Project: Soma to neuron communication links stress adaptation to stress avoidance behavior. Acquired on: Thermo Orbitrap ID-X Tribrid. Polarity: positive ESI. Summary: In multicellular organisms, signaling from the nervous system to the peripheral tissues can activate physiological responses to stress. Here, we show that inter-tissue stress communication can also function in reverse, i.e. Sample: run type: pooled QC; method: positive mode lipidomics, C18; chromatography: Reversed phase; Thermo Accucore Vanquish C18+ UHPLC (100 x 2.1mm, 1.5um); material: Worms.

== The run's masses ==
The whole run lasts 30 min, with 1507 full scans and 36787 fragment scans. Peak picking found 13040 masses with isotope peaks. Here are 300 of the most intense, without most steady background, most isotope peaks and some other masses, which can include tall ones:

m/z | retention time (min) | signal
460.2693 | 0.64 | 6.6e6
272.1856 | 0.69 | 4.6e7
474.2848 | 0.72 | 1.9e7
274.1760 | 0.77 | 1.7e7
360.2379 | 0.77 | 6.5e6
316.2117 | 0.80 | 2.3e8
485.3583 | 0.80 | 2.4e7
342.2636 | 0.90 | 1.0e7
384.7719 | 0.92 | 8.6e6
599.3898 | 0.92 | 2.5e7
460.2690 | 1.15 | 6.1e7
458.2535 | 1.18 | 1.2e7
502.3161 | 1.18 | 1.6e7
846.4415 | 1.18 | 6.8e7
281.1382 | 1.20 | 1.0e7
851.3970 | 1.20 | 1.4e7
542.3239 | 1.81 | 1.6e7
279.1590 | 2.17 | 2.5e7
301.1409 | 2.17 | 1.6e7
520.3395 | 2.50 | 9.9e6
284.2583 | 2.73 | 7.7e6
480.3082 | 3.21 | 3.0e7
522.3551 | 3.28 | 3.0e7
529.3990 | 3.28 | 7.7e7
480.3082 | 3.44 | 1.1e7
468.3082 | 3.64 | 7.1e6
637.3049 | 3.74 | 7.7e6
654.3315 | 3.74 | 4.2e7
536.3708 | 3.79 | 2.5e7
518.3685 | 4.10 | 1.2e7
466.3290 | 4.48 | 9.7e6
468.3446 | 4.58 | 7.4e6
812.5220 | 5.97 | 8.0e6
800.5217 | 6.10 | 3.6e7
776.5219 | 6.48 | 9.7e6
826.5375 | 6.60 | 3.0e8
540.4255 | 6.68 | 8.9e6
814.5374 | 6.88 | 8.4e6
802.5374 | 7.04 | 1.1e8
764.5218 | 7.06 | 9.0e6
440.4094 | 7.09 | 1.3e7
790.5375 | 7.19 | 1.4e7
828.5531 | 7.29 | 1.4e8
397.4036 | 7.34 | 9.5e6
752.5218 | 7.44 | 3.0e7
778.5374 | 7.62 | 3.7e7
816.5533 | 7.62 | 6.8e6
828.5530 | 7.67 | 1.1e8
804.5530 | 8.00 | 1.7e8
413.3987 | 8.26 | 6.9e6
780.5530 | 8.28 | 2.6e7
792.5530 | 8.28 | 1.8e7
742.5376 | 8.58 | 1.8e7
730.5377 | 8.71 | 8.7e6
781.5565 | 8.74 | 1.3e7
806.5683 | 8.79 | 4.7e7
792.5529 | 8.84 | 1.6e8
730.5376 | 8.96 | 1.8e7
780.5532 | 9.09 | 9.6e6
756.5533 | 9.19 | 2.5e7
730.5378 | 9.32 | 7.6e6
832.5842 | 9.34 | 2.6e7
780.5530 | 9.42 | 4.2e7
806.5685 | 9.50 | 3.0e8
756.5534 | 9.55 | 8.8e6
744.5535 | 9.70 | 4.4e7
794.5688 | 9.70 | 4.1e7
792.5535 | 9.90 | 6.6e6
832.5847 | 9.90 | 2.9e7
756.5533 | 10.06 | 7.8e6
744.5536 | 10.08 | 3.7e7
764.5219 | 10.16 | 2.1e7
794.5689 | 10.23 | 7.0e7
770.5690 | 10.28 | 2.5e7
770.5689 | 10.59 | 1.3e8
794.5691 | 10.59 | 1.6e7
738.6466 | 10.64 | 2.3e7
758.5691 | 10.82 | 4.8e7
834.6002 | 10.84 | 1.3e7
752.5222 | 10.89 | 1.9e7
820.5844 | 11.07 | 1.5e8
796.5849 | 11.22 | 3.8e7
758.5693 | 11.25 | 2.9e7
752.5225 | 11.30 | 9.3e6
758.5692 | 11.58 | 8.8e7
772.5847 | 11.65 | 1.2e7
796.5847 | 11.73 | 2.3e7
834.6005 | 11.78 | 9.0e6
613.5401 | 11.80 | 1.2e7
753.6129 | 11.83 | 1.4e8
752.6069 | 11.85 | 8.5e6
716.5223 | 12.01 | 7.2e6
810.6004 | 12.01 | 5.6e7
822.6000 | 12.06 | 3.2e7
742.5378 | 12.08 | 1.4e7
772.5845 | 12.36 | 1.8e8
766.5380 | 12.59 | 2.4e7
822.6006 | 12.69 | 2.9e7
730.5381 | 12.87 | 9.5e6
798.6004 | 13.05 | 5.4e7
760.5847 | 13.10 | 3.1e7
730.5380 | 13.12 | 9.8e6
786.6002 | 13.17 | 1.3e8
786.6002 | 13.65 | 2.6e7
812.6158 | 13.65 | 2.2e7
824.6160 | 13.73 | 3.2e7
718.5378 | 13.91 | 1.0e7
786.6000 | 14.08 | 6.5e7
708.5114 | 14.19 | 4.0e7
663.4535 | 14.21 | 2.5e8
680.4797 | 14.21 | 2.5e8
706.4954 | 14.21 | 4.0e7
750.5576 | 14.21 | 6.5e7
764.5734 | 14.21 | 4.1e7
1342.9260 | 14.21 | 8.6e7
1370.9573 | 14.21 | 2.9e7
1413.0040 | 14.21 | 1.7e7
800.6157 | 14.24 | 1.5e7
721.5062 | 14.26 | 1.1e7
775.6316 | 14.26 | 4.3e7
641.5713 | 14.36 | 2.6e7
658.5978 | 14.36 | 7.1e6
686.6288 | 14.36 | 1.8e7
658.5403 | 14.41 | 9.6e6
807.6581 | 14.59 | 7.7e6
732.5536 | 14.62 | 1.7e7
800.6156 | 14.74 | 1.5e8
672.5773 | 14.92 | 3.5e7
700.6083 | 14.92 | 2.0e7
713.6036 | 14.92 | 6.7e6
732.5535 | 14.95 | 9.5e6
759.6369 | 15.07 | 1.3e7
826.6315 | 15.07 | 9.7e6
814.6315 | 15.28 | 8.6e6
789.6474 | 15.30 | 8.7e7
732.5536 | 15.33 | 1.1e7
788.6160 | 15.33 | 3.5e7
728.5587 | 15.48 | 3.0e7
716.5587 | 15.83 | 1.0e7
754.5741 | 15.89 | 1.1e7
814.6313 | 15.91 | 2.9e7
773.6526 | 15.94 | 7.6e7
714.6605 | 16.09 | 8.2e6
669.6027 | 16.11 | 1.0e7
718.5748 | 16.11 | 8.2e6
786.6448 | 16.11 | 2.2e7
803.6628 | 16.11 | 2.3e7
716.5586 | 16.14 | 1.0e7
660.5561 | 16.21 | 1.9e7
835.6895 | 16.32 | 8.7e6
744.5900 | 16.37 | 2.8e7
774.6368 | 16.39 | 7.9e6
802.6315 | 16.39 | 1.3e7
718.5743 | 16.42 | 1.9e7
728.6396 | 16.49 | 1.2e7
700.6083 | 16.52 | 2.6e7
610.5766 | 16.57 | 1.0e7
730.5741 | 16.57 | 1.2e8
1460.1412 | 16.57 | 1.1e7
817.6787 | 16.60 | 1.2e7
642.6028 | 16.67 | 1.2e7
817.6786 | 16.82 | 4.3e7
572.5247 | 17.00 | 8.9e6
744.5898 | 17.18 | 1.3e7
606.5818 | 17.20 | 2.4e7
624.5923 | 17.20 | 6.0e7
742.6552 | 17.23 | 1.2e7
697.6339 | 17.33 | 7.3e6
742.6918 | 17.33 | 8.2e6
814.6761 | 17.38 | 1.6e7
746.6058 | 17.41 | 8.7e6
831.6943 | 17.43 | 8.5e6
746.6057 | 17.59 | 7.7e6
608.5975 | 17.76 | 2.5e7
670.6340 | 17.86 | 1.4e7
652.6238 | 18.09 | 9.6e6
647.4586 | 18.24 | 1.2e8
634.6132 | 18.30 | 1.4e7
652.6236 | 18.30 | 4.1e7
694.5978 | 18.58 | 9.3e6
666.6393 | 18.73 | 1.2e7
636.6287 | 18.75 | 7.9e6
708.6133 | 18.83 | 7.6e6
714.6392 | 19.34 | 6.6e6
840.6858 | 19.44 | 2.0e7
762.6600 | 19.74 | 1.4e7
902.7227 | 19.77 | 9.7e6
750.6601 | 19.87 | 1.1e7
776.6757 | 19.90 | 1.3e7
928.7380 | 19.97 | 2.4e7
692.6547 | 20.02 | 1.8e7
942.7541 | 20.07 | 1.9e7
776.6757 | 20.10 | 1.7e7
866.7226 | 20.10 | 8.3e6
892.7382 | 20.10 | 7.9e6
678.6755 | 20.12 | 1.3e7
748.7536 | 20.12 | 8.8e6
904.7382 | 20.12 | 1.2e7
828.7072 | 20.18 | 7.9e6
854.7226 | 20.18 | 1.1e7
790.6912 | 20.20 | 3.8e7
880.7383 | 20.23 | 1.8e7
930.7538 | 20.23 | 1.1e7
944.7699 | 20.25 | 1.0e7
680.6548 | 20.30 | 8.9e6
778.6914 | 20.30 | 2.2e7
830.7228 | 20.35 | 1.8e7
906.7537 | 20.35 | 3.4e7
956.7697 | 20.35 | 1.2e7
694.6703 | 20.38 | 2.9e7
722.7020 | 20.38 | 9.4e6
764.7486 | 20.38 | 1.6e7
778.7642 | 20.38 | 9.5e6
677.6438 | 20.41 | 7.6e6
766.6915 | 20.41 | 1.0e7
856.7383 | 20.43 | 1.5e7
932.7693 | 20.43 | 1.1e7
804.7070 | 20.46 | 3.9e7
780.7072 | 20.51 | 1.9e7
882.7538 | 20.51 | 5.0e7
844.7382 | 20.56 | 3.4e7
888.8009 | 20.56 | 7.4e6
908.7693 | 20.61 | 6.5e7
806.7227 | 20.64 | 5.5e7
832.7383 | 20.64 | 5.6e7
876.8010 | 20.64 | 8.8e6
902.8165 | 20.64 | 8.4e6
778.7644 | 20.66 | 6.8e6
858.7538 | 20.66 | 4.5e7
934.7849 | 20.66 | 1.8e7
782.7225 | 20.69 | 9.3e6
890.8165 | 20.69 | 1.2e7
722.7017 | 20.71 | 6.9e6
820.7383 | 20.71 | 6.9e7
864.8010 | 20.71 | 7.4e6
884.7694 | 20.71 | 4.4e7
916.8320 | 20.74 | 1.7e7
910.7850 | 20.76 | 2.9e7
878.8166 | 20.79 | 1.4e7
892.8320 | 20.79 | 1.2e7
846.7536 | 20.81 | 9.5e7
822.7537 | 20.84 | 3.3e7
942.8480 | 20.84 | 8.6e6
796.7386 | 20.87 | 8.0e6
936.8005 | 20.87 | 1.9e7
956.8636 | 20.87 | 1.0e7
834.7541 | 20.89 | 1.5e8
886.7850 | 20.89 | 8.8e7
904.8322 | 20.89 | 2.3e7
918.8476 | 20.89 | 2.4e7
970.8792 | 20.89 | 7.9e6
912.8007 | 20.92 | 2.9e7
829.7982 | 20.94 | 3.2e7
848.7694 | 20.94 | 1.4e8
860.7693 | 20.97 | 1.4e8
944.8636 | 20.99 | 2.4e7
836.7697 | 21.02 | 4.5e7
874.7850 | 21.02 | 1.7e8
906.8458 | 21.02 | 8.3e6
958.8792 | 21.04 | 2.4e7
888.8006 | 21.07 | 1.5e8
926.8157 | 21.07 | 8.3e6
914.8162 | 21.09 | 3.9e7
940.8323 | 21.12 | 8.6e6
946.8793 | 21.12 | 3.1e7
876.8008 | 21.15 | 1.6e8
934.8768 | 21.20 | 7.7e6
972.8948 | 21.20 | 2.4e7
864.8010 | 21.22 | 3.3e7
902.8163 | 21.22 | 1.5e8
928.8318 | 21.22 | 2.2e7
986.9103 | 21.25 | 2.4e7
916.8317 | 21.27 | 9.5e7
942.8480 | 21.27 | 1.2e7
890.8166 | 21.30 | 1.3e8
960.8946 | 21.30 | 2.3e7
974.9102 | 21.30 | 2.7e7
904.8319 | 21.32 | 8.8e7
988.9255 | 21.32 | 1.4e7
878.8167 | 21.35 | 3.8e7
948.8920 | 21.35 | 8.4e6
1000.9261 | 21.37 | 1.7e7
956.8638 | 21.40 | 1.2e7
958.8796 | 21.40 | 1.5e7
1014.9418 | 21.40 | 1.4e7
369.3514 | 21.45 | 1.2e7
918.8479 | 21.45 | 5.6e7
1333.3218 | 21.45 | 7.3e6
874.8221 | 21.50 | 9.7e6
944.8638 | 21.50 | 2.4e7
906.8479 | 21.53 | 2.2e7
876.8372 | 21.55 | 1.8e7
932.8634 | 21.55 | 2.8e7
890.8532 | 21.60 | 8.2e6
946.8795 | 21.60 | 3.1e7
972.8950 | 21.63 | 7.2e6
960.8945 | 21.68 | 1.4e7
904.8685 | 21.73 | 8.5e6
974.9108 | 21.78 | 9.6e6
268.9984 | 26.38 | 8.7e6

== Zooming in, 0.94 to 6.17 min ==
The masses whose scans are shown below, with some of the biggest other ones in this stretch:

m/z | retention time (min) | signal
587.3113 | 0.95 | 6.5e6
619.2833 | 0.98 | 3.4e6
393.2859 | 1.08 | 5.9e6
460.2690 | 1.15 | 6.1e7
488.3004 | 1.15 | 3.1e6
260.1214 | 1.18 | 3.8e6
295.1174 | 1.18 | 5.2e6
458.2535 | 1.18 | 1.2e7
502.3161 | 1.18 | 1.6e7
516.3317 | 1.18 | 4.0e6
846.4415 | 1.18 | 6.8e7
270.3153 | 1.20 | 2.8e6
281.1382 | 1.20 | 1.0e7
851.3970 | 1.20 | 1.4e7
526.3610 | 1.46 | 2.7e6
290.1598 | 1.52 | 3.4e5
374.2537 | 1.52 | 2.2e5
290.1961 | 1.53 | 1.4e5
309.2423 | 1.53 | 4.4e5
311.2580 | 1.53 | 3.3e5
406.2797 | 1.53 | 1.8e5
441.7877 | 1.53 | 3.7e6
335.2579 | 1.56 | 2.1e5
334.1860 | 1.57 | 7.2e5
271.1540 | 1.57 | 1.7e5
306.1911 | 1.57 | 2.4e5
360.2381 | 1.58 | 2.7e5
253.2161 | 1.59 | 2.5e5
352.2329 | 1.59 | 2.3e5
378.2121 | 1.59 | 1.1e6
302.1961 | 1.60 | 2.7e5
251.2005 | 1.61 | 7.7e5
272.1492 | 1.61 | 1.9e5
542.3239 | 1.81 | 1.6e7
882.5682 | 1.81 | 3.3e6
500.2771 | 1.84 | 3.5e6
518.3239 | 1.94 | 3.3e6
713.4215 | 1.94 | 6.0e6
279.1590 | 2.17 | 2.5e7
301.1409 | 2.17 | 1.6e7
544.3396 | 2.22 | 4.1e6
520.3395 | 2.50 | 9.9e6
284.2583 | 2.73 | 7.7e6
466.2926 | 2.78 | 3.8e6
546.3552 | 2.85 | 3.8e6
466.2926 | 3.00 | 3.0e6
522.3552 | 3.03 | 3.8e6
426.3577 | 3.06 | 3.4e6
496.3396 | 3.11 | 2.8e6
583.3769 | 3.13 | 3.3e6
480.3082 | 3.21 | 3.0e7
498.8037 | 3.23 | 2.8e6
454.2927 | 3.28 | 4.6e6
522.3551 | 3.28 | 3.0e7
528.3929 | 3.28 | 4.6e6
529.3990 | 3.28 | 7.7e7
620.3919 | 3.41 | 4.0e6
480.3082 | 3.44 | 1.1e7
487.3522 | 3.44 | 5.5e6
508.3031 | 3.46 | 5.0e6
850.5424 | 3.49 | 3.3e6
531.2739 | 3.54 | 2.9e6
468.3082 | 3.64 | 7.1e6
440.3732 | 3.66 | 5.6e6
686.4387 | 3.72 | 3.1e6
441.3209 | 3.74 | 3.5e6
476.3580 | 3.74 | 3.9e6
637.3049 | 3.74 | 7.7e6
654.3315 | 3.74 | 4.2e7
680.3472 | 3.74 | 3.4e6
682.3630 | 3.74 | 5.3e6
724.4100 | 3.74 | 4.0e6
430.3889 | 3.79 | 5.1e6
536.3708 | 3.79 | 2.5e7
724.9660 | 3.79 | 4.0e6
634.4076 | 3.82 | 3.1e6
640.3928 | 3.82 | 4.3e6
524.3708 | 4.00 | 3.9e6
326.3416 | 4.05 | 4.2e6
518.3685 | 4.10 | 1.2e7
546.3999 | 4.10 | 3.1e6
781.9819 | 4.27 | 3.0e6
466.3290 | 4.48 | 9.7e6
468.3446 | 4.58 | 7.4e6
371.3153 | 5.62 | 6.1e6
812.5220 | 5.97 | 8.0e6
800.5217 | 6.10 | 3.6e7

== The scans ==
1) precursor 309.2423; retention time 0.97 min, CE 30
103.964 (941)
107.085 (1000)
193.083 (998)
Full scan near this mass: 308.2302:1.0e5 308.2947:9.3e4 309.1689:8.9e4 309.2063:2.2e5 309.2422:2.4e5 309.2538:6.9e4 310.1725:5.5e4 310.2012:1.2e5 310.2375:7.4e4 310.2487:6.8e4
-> Composition C19H33O3+; not identified further. A better scan would help confirm this. The spectrum may be mixed.

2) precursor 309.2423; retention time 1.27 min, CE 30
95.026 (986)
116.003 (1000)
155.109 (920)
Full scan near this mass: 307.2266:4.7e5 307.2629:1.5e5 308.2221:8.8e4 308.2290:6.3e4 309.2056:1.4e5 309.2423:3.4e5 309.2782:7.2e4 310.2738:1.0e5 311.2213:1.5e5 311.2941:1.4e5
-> Composition C19H33O3+; not identified further. A better scan would help confirm this.

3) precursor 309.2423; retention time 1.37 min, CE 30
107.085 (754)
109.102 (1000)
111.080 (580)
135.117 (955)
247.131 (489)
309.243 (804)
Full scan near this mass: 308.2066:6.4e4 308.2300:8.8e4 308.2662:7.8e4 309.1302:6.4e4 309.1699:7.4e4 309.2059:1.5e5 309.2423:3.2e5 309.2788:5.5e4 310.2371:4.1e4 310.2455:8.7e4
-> Composition C19H33O3+; not identified further. (p = 0.98).
Peak assignments: 309.243 = precursor; 135.117 = C10H15+ (loss of C9H18O3); 111.080 = C7H11O+ (loss of C12H22O2); 109.102 = C8H13+; 107.085 = C8H11+

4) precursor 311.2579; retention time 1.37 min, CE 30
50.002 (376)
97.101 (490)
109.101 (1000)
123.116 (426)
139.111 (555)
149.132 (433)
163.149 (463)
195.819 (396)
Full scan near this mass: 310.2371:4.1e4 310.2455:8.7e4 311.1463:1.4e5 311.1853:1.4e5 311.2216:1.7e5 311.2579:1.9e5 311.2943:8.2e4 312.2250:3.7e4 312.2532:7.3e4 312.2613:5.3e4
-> Ion formula probably C19H35O3+. (p = 0.90) The spectrum may be mixed.
Peak assignments: 163.149 = C12H19+ (loss of C7H16O3); 149.132 = C11H17+ (loss of C8H18O3); 139.111 = C9H15O+ (loss of C10H20O2); 123.116 = C9H15+ (loss of C10H20O3); 109.101 = C8H13+; 97.101 = C7H13+

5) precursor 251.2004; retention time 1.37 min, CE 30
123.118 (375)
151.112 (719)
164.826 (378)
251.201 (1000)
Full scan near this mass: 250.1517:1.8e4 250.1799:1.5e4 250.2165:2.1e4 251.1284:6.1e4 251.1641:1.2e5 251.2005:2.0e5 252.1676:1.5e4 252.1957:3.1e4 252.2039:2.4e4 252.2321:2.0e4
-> Ion formula probably C16H27O2+. (p = 0.77) The spectrum may be mixed.
Peak assignments: 251.201 = precursor; 151.112 = C10H15O+ (loss of C6H12O); 123.118 = C9H15+ (loss of C7H12O2)

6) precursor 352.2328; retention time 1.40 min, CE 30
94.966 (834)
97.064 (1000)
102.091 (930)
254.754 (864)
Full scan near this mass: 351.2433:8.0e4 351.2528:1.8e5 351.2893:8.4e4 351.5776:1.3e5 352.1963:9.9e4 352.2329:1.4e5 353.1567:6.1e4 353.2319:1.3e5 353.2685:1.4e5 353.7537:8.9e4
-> Ion formula probably C16H34NO7+. (p = 0.66) The spectrum may be mixed.
Peak assignments: 102.091 = C5H12NO+; 97.064 = C6H9O+

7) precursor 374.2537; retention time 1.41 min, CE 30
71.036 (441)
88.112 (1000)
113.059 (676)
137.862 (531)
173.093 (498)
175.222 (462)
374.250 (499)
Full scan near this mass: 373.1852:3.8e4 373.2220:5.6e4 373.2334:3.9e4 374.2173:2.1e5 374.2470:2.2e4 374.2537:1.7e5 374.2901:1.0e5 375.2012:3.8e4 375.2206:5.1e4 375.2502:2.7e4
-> Ion formula probably C19H36NO6+. A better scan would help confirm this. (p = 0.88) The spectrum may be mixed.
Peak assignments: 374.250 = precursor; 113.059 = C6H9O2+; 88.112 = C5H14N+

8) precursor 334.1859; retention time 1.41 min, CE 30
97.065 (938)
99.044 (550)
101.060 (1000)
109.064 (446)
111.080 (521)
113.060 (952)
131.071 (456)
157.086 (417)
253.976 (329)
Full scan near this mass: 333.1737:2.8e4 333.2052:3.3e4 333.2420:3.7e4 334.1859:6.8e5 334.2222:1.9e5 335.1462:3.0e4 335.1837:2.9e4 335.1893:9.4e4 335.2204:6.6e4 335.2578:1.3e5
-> Ion C15H28NO7+, likely [M+NH4]+ of C15H24O7; structure open. (p = 0.78).
Peak assignments: 157.086 = C8H13O3+ (loss of C7H15NO4); 131.071 = C6H11O3+; 113.060 = C6H9O2+; 111.080 = C7H11O+; 109.064 = C7H9O+; 101.060 = C5H9O2+; 99.044 = C5H7O2+; 97.065 = C6H9O+

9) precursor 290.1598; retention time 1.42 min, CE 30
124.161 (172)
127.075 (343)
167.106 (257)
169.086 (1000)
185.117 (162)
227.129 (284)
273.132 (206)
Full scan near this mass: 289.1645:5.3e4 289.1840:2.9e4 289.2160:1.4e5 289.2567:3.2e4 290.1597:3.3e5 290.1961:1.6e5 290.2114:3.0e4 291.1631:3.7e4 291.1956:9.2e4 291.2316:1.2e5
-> Composition C13H24NO6+; not identified further. (p = 0.97).
Peak assignments: 273.132 = C13H21O6+ (loss of NH3); 185.117 = C10H17O3+ (loss of C3H7NO3); 169.086 = C9H13O3+ (loss of C4H11NO3); 167.106 = C10H15O2+ (loss of C3H9NO4); 127.075 = C7H11O2+ (loss of C6H13NO4)

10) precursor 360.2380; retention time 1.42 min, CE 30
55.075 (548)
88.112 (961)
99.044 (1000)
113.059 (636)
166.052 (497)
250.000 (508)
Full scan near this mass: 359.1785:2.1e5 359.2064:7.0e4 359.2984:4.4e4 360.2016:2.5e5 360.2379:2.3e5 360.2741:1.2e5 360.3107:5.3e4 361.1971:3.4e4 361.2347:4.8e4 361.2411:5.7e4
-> Ion formula probably C18H34NO6+. (p = 0.66) The spectrum may be mixed.
Peak assignments: 113.059 = C6H9O2+; 99.044 = C5H7O2+; 88.112 = C5H14N+

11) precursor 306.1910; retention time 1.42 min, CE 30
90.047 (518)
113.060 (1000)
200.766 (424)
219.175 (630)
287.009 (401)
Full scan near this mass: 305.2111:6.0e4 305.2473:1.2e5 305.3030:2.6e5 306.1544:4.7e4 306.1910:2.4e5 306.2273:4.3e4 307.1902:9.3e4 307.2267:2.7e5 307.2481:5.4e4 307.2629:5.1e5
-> Ion formula probably C14H28NO6+. A better scan would help confirm this.

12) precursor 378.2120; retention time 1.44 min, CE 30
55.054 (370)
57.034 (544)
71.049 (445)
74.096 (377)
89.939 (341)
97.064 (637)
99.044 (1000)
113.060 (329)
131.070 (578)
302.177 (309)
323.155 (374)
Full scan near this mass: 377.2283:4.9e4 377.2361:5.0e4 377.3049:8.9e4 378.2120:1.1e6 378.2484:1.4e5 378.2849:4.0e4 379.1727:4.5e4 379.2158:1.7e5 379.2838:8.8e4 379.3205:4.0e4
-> Composition C17H32NO8+; not identified further. A better scan would help confirm this. (p = 0.96).
Peak assignments: 131.070 = C6H11O3+; 113.060 = C6H9O2+; 99.044 = C5H7O2+; 97.064 = C6H9O+; 71.049 = C4H7O+; 57.034 = C3H5O+; 55.054 = C4H7+

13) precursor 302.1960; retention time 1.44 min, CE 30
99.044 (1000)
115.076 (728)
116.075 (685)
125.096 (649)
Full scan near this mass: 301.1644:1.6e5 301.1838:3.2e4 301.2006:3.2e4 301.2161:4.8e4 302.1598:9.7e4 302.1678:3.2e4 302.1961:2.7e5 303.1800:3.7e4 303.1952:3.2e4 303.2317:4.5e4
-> Ion formula probably C15H28NO5+. (p = 0.72).
Peak assignments: 125.096 = C8H13O+ (loss of C7H15NO4); 99.044 = C5H7O2+

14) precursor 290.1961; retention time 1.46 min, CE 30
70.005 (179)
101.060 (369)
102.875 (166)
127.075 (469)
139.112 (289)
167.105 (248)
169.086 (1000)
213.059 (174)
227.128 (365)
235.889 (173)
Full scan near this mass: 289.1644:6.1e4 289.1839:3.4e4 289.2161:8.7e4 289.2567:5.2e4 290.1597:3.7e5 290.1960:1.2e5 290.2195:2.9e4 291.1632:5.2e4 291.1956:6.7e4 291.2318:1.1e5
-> Ion formula probably C14H28NO5+. Some main peaks are unassigned, so the spectrum may be mixed. The spectrum may be mixed.

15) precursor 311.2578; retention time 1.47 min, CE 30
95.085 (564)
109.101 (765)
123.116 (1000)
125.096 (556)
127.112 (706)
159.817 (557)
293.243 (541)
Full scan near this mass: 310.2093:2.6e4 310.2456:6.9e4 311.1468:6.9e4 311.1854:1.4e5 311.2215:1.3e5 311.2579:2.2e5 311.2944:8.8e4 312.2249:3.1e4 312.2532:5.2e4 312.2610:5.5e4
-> Composition C19H35O3+; not identified further. (p = 0.97).
Peak assignments: 127.112 = C8H15O+ (loss of C11H20O2); 125.096 = C8H13O+ (loss of C11H22O2); 123.116 = C9H15+ (loss of C10H20O3); 109.101 = C8H13+; 95.085 = C7H11+
Ranked candidates for C19H34O3 [M+H]+: 3-dodecanoyl-4,6-dimethyloxan-2-one, CCCCCCCCCCCC(=O)C1C(=O)OC(C)CC1C 6%; other 94%

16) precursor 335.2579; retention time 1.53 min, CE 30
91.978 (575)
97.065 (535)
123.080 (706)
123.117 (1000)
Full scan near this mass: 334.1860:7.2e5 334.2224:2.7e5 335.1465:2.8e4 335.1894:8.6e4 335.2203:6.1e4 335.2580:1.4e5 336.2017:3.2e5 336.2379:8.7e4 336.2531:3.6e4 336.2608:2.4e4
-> Composition C21H35O3+; not identified further. (p = 0.91).
Peak assignments: 123.117 = C9H15+; 123.080 = C8H11O+; 97.065 = C6H9O+

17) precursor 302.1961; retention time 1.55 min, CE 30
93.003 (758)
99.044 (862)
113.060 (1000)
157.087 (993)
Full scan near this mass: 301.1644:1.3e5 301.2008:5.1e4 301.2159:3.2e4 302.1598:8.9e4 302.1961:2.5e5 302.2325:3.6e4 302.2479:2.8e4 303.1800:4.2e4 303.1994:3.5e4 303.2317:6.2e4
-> Composition C15H28NO5+; not identified further. (p = 0.92).
Peak assignments: 113.060 = C6H9O2+ (loss of C9H19NO3); 99.044 = C5H7O2+

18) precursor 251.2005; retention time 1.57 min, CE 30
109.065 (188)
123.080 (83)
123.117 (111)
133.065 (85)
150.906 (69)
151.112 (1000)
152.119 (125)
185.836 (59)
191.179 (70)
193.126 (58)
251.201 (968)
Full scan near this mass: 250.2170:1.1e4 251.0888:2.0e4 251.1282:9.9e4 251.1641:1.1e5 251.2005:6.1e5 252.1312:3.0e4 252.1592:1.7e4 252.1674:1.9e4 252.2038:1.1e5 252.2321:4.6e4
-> Composition C16H27O2+; not identified further. (p = 0.99).
Peak assignments: 251.201 = precursor; 191.179 = C14H23+ (loss of C2H4O2); 151.112 = C10H15O+ (loss of C6H12O); 133.065 = C9H9O+; 123.117 = C9H15+ (loss of C7H12O2); 123.080 = C8H11O+ (loss of C8H16O); 109.065 = C7H9O+ (loss of C9H18O)

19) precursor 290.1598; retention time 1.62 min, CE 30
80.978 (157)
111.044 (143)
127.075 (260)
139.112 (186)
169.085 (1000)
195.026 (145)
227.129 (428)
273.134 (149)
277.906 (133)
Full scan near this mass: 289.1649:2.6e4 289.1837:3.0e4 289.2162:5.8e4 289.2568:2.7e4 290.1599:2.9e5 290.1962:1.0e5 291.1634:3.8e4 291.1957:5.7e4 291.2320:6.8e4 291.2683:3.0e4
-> Composition C13H24NO6+; not identified further. (p = 0.92).
Peak assignments: 169.085 = C9H13O3+ (loss of C4H11NO3); 139.112 = C9H15O+ (loss of C4H9NO5); 127.075 = C7H11O2+ (loss of C6H13NO4); 111.044 = C6H7O2+ (loss of C7H17NO4)

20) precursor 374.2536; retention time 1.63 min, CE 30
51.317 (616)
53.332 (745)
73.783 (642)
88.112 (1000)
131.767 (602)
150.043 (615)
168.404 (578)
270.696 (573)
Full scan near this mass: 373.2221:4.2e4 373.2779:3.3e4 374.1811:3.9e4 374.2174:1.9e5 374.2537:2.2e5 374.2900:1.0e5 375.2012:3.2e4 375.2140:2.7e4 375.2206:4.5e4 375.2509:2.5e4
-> Ion formula probably C19H36NO6+. A better scan would help confirm this. Some main peaks are unassigned, so the spectrum may be mixed. The spectrum may be mixed.

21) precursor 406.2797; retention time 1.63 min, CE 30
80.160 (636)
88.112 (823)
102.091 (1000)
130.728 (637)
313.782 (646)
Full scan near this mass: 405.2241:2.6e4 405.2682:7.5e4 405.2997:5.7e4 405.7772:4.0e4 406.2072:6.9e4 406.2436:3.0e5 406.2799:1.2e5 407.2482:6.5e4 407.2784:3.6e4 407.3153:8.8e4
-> Ion formula probably C20H40NO7+. A better scan would help confirm this. Some main peaks are unassigned, so the spectrum may be mixed. The spectrum may be mixed.

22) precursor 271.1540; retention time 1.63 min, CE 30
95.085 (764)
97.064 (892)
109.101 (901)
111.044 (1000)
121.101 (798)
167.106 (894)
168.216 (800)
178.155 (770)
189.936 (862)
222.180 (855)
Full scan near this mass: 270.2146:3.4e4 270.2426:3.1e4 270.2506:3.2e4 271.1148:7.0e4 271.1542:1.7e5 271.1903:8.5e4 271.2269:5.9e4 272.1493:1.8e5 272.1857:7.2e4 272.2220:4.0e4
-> Ion formula probably C14H23O5+. (p = 0.65) The spectrum may be mixed.
Peak assignments: 167.106 = C10H15O2+ (loss of C4H8O3); 121.101 = C9H13+ (loss of C5H10O5); 111.044 = C6H7O2+ (loss of C8H16O3); 109.101 = C8H13+ (loss of C6H10O5); 97.064 = C6H9O+ (loss of C8H14O4); 95.085 = C7H11+ (loss of C7H12O5)

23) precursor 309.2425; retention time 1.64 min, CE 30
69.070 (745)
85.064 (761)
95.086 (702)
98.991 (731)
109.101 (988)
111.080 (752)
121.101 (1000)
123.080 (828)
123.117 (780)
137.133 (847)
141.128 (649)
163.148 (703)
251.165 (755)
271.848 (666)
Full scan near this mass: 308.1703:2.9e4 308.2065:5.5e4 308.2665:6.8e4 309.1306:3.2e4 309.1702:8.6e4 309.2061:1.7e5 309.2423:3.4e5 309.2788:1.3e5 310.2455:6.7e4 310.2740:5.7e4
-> Composition C19H33O3+; not identified further. (p = 0.97).
Peak assignments: 251.165 = C15H23O3+ (loss of C4H10); 163.148 = C12H19+ (loss of C7H14O3); 141.128 = C9H17O+ (loss of C10H16O2); 137.133 = C10H17+ (loss of C9H16O3); 123.117 = C9H15+ (loss of C10H18O3); 123.080 = C8H11O+ (loss of C11H22O2); 121.101 = C9H13+ (loss of C10H20O3); 111.080 = C7H11O+ (loss of C12H22O2); 109.101 = C8H13+; 95.086 = C7H11+; 85.064 = C5H9O+; 69.070 = C5H9+
Ranked candidates for C19H32O3 [M+H]+: CC1(OC=O)CCC2C(C)(CCC3C(C)(C)CCCC32C)O1 17%; other 83%

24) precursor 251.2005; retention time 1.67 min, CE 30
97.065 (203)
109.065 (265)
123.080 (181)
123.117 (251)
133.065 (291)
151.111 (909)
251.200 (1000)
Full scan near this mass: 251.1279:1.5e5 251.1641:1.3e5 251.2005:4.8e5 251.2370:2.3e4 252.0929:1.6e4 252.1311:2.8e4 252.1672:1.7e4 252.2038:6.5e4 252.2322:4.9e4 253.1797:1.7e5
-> Composition C16H27O2+; not identified further. (p = 0.99).
Peak assignments: 251.200 = precursor; 151.111 = C10H15O+ (loss of C6H12O); 133.065 = C9H9O+; 123.117 = C9H15+ (loss of C7H12O2); 123.080 = C8H11O+ (loss of C8H16O); 109.065 = C7H9O+ (loss of C9H18O); 97.065 = C6H9O+ (loss of C10H18O)

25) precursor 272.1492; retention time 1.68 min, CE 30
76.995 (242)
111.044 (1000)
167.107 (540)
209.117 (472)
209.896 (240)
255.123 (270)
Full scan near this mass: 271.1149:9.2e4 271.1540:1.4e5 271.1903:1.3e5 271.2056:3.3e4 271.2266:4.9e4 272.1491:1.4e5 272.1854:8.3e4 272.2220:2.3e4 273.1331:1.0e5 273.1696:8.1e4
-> Ion formula probably C13H22NO5+. (p = 0.83).
Peak assignments: 255.123 = C13H19O5+ (loss of NH3); 209.117 = C12H17O3+ (loss of CH5NO2); 167.107 = C10H15O2+ (loss of C3H7NO3); 111.044 = C6H7O2+ (loss of C7H15NO3)

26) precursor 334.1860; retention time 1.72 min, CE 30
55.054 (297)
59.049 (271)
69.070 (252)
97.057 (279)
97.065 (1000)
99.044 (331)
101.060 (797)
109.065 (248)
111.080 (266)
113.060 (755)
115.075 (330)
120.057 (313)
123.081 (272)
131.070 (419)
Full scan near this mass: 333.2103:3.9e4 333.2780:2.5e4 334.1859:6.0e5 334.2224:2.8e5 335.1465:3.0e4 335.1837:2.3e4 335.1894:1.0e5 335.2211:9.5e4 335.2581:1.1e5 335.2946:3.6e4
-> Composition C15H28NO7+; not identified further. (p = 0.97).
Peak assignments: 131.070 = C6H11O3+; 123.081 = C8H11O+; 120.057 = C8H8O+•; 115.075 = C6H11O2+; 113.060 = C6H9O2+; 111.080 = C7H11O+; 109.065 = C7H9O+; 101.060 = C5H9O2+; 99.044 = C5H7O2+; 97.065 = C6H9O+; 69.070 = C5H9+; 59.049 = C3H7O+; 55.054 = C4H7+

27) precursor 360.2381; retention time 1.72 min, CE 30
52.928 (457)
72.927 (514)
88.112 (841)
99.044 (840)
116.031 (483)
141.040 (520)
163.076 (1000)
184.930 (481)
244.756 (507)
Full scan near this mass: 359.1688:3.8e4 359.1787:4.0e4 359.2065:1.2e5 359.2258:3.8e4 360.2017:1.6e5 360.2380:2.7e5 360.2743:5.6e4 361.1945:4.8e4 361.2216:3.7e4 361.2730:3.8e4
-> Ion formula probably C18H34NO6+. A better scan would help confirm this. (p = 0.89) The spectrum may be mixed.
Peak assignments: 163.076 = C10H11O2+; 141.040 = C3H9O6+; 99.044 = C5H7O2+; 88.112 = C5H14N+
Ranked candidates for C18H33NO6 [M+H]+: OCC1NC(C(O)CCCCC2CCCC3(CCCO3)O2)C(O)C1O 14%; other 86%

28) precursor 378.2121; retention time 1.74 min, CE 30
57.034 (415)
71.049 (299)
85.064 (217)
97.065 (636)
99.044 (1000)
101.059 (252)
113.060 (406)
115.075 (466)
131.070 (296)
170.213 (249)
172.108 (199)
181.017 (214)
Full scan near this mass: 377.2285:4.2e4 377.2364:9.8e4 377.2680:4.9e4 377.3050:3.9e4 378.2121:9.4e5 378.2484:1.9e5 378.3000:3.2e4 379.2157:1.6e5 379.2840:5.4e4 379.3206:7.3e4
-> Composition C17H32NO8+; not identified further. (p = 0.98).
Peak assignments: 131.070 = C6H11O3+; 115.075 = C6H11O2+; 113.060 = C6H9O2+; 101.059 = C5H9O2+; 99.044 = C5H7O2+; 97.065 = C6H9O+; 85.064 = C5H9O+; 71.049 = C4H7O+; 57.034 = C3H5O+

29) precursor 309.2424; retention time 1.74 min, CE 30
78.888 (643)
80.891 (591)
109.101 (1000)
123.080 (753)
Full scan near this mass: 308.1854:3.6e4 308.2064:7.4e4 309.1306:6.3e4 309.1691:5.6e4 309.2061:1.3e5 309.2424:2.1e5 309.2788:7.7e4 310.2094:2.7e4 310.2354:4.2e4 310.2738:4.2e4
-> Ion formula probably C19H33O3+. (p = 0.54) The spectrum may be mixed.
Peak assignments: 123.080 = C8H11O+ (loss of C11H22O2); 109.101 = C8H13+
Ranked candidates for C19H32O3 [M+H]+: CCCCC(CC)CC1(CC)C=C(CC)C(=CC(=O)OC)O1 18%; other 82%

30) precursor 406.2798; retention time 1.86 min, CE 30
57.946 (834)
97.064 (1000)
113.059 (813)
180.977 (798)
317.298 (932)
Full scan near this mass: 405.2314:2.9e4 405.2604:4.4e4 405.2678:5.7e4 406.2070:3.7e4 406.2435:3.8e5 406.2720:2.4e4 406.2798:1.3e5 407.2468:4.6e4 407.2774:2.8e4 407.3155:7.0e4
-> Ion formula probably C20H40NO7+. This ion alone may not settle the call. Some main peaks are unassigned, so the spectrum may be mixed. The spectrum may be mixed.

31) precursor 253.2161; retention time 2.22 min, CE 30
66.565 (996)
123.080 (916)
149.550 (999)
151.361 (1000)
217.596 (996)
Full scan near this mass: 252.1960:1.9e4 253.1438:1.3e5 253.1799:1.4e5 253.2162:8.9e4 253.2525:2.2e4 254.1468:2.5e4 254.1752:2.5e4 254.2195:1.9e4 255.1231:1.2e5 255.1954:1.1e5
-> Composition C16H29O2+; not identified further. A better scan would help confirm this. Some main peaks are unassigned, so the spectrum may be mixed. The spectrum may be mixed.

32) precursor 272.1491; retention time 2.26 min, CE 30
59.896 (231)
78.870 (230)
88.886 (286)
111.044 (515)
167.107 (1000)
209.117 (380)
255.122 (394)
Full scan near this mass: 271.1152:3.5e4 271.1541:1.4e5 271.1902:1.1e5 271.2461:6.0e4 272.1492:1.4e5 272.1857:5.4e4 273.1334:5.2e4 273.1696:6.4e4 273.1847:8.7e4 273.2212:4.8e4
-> Composition C13H22NO5+; not identified further. A better scan would help confirm this.

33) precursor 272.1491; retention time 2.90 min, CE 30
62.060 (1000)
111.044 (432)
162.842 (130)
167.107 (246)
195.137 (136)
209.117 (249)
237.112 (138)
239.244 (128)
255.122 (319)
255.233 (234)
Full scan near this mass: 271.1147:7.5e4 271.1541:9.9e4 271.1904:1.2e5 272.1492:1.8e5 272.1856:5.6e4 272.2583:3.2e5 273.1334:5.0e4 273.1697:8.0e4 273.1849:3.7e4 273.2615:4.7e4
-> Ion formula probably C13H22NO5+. A better scan would help confirm this. (p = 0.81) The spectrum may be mixed.
Peak assignments: 255.122 = C13H19O5+ (loss of NH3); 237.112 = C13H17O4+ (loss of H2O + NH3); 209.117 = C12H17O3+ (loss of CH5NO2); 195.137 = C12H19O2+ (loss of CH3NO3); 167.107 = C10H15O2+ (loss of C3H7NO3); 111.044 = C6H7O2+ (loss of C7H15NO3)

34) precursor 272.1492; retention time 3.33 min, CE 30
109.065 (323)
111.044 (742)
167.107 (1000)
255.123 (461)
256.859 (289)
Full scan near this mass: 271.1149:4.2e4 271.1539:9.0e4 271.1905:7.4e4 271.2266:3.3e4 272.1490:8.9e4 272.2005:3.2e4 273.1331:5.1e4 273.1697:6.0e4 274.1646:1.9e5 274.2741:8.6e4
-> Composition C13H22NO5+; not identified further. (p = 0.92).
Peak assignments: 167.107 = C10H15O2+ (loss of C3H7NO3); 111.044 = C6H7O2+ (loss of C7H15NO3); 109.065 = C7H9O+ (loss of C6H13NO4)

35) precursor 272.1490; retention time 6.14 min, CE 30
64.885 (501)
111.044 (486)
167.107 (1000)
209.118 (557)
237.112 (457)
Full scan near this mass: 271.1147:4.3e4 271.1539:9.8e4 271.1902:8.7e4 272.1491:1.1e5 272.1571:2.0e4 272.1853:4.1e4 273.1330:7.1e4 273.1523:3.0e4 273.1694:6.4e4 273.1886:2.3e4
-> Ion formula probably C13H22NO5+. (p = 0.72).
Peak assignments: 237.112 = C13H17O4+ (loss of H2O + NH3); 167.107 = C10H15O2+ (loss of C3H7NO3); 111.044 = C6H7O2+ (loss of C7H15NO3)

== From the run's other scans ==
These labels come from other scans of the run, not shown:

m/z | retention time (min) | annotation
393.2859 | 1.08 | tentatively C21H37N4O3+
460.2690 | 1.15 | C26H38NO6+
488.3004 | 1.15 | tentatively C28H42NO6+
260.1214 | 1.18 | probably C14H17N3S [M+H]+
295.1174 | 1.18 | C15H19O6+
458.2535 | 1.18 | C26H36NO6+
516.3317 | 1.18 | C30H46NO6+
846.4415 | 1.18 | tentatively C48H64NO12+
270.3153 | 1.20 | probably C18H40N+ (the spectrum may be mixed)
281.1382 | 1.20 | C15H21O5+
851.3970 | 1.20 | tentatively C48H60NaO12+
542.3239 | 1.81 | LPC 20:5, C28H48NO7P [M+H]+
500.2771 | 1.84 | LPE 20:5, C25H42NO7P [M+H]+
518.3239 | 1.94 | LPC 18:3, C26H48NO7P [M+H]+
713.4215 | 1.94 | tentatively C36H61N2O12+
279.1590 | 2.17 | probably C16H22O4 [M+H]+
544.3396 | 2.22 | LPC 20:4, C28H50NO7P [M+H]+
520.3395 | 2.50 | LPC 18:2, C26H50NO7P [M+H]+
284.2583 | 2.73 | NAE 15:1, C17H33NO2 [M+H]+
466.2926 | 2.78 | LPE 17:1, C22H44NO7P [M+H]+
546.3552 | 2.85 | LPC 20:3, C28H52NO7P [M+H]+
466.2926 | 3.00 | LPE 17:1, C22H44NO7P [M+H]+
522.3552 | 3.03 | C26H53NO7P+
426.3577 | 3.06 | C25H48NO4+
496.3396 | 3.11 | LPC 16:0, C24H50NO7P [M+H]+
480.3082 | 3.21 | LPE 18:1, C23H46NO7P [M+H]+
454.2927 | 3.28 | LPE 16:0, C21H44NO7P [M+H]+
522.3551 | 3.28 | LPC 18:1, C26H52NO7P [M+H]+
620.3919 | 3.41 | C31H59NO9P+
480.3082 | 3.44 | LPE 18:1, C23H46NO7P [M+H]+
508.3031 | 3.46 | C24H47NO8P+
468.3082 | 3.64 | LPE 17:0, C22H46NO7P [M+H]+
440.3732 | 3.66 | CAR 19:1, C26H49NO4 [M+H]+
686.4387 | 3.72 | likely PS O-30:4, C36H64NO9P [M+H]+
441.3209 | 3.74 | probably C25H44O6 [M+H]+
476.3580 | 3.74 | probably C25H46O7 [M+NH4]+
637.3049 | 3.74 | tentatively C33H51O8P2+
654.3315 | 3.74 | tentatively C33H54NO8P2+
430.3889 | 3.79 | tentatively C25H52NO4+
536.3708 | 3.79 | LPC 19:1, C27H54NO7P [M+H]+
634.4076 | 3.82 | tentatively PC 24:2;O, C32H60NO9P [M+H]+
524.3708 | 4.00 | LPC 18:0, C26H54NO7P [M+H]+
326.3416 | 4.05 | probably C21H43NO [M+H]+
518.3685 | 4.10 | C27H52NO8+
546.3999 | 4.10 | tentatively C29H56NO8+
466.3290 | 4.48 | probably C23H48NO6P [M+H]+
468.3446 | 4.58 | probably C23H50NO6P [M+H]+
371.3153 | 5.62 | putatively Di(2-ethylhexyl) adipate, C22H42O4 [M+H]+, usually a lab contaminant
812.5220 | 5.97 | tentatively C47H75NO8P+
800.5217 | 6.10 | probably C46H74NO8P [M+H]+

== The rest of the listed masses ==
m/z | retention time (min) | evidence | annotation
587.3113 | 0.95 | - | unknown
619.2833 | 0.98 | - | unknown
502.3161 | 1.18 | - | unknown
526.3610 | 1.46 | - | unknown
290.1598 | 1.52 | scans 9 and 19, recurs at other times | C13H24NO6+ (perhaps background, or a peak's tail)
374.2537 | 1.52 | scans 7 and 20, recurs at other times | tentatively C19H36NO6+ (the spectrum may be mixed) (perhaps background, or a peak's tail)
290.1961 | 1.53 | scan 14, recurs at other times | tentatively C14H28NO5+ (the spectrum may be mixed) (perhaps background, or a peak's tail)
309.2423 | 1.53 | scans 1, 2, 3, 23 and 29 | probably C19H33O3+ (the spectrum may be mixed)
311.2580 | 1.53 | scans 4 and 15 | tentatively C19H35O3+ (the spectrum may be mixed)
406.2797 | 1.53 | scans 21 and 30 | tentatively C20H40NO7+ (the spectrum may be mixed)
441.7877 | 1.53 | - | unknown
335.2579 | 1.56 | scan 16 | C21H35O3+
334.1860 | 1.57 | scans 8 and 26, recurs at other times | probably C15H24O7 [M+NH4]+ (perhaps background, or a peak's tail)
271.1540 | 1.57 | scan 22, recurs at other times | tentatively C14H23O5+ (the spectrum may be mixed) (perhaps background, or a peak's tail)
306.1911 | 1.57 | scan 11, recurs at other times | tentatively C14H28NO6+ (perhaps background, or a peak's tail)
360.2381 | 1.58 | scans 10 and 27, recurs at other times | tentatively C18H34NO6+ (the spectrum may be mixed) (perhaps background, or a peak's tail)
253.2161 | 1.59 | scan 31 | probably C16H29O2+ (the spectrum may be mixed)
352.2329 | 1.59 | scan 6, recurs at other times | tentatively C16H34NO7+ (the spectrum may be mixed) (perhaps background, or a peak's tail)
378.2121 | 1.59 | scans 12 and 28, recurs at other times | probably C17H32NO8+ (perhaps background, or a peak's tail)
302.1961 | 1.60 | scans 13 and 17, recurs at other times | tentatively C15H28NO5+ (perhaps background, or a peak's tail)
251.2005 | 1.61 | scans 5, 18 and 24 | tentatively C16H27O2+ (the spectrum may be mixed)
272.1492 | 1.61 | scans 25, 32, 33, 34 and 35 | tentatively C13H22NO5+
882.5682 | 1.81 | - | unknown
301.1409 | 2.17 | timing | probably [M+Na]+ of the molecule that gives 279.1590 (C16H22O4)
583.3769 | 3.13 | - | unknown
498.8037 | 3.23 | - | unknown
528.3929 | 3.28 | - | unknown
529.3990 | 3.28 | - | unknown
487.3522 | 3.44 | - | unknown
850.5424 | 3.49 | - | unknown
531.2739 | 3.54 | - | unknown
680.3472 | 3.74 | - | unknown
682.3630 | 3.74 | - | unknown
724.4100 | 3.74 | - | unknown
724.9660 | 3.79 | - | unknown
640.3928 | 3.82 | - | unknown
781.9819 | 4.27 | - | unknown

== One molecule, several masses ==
- At 2.17 min, 2 masses probably come from one molecule, C16H22O4: 279.1590 [M+H]+ and 301.1409 [M+Na]+.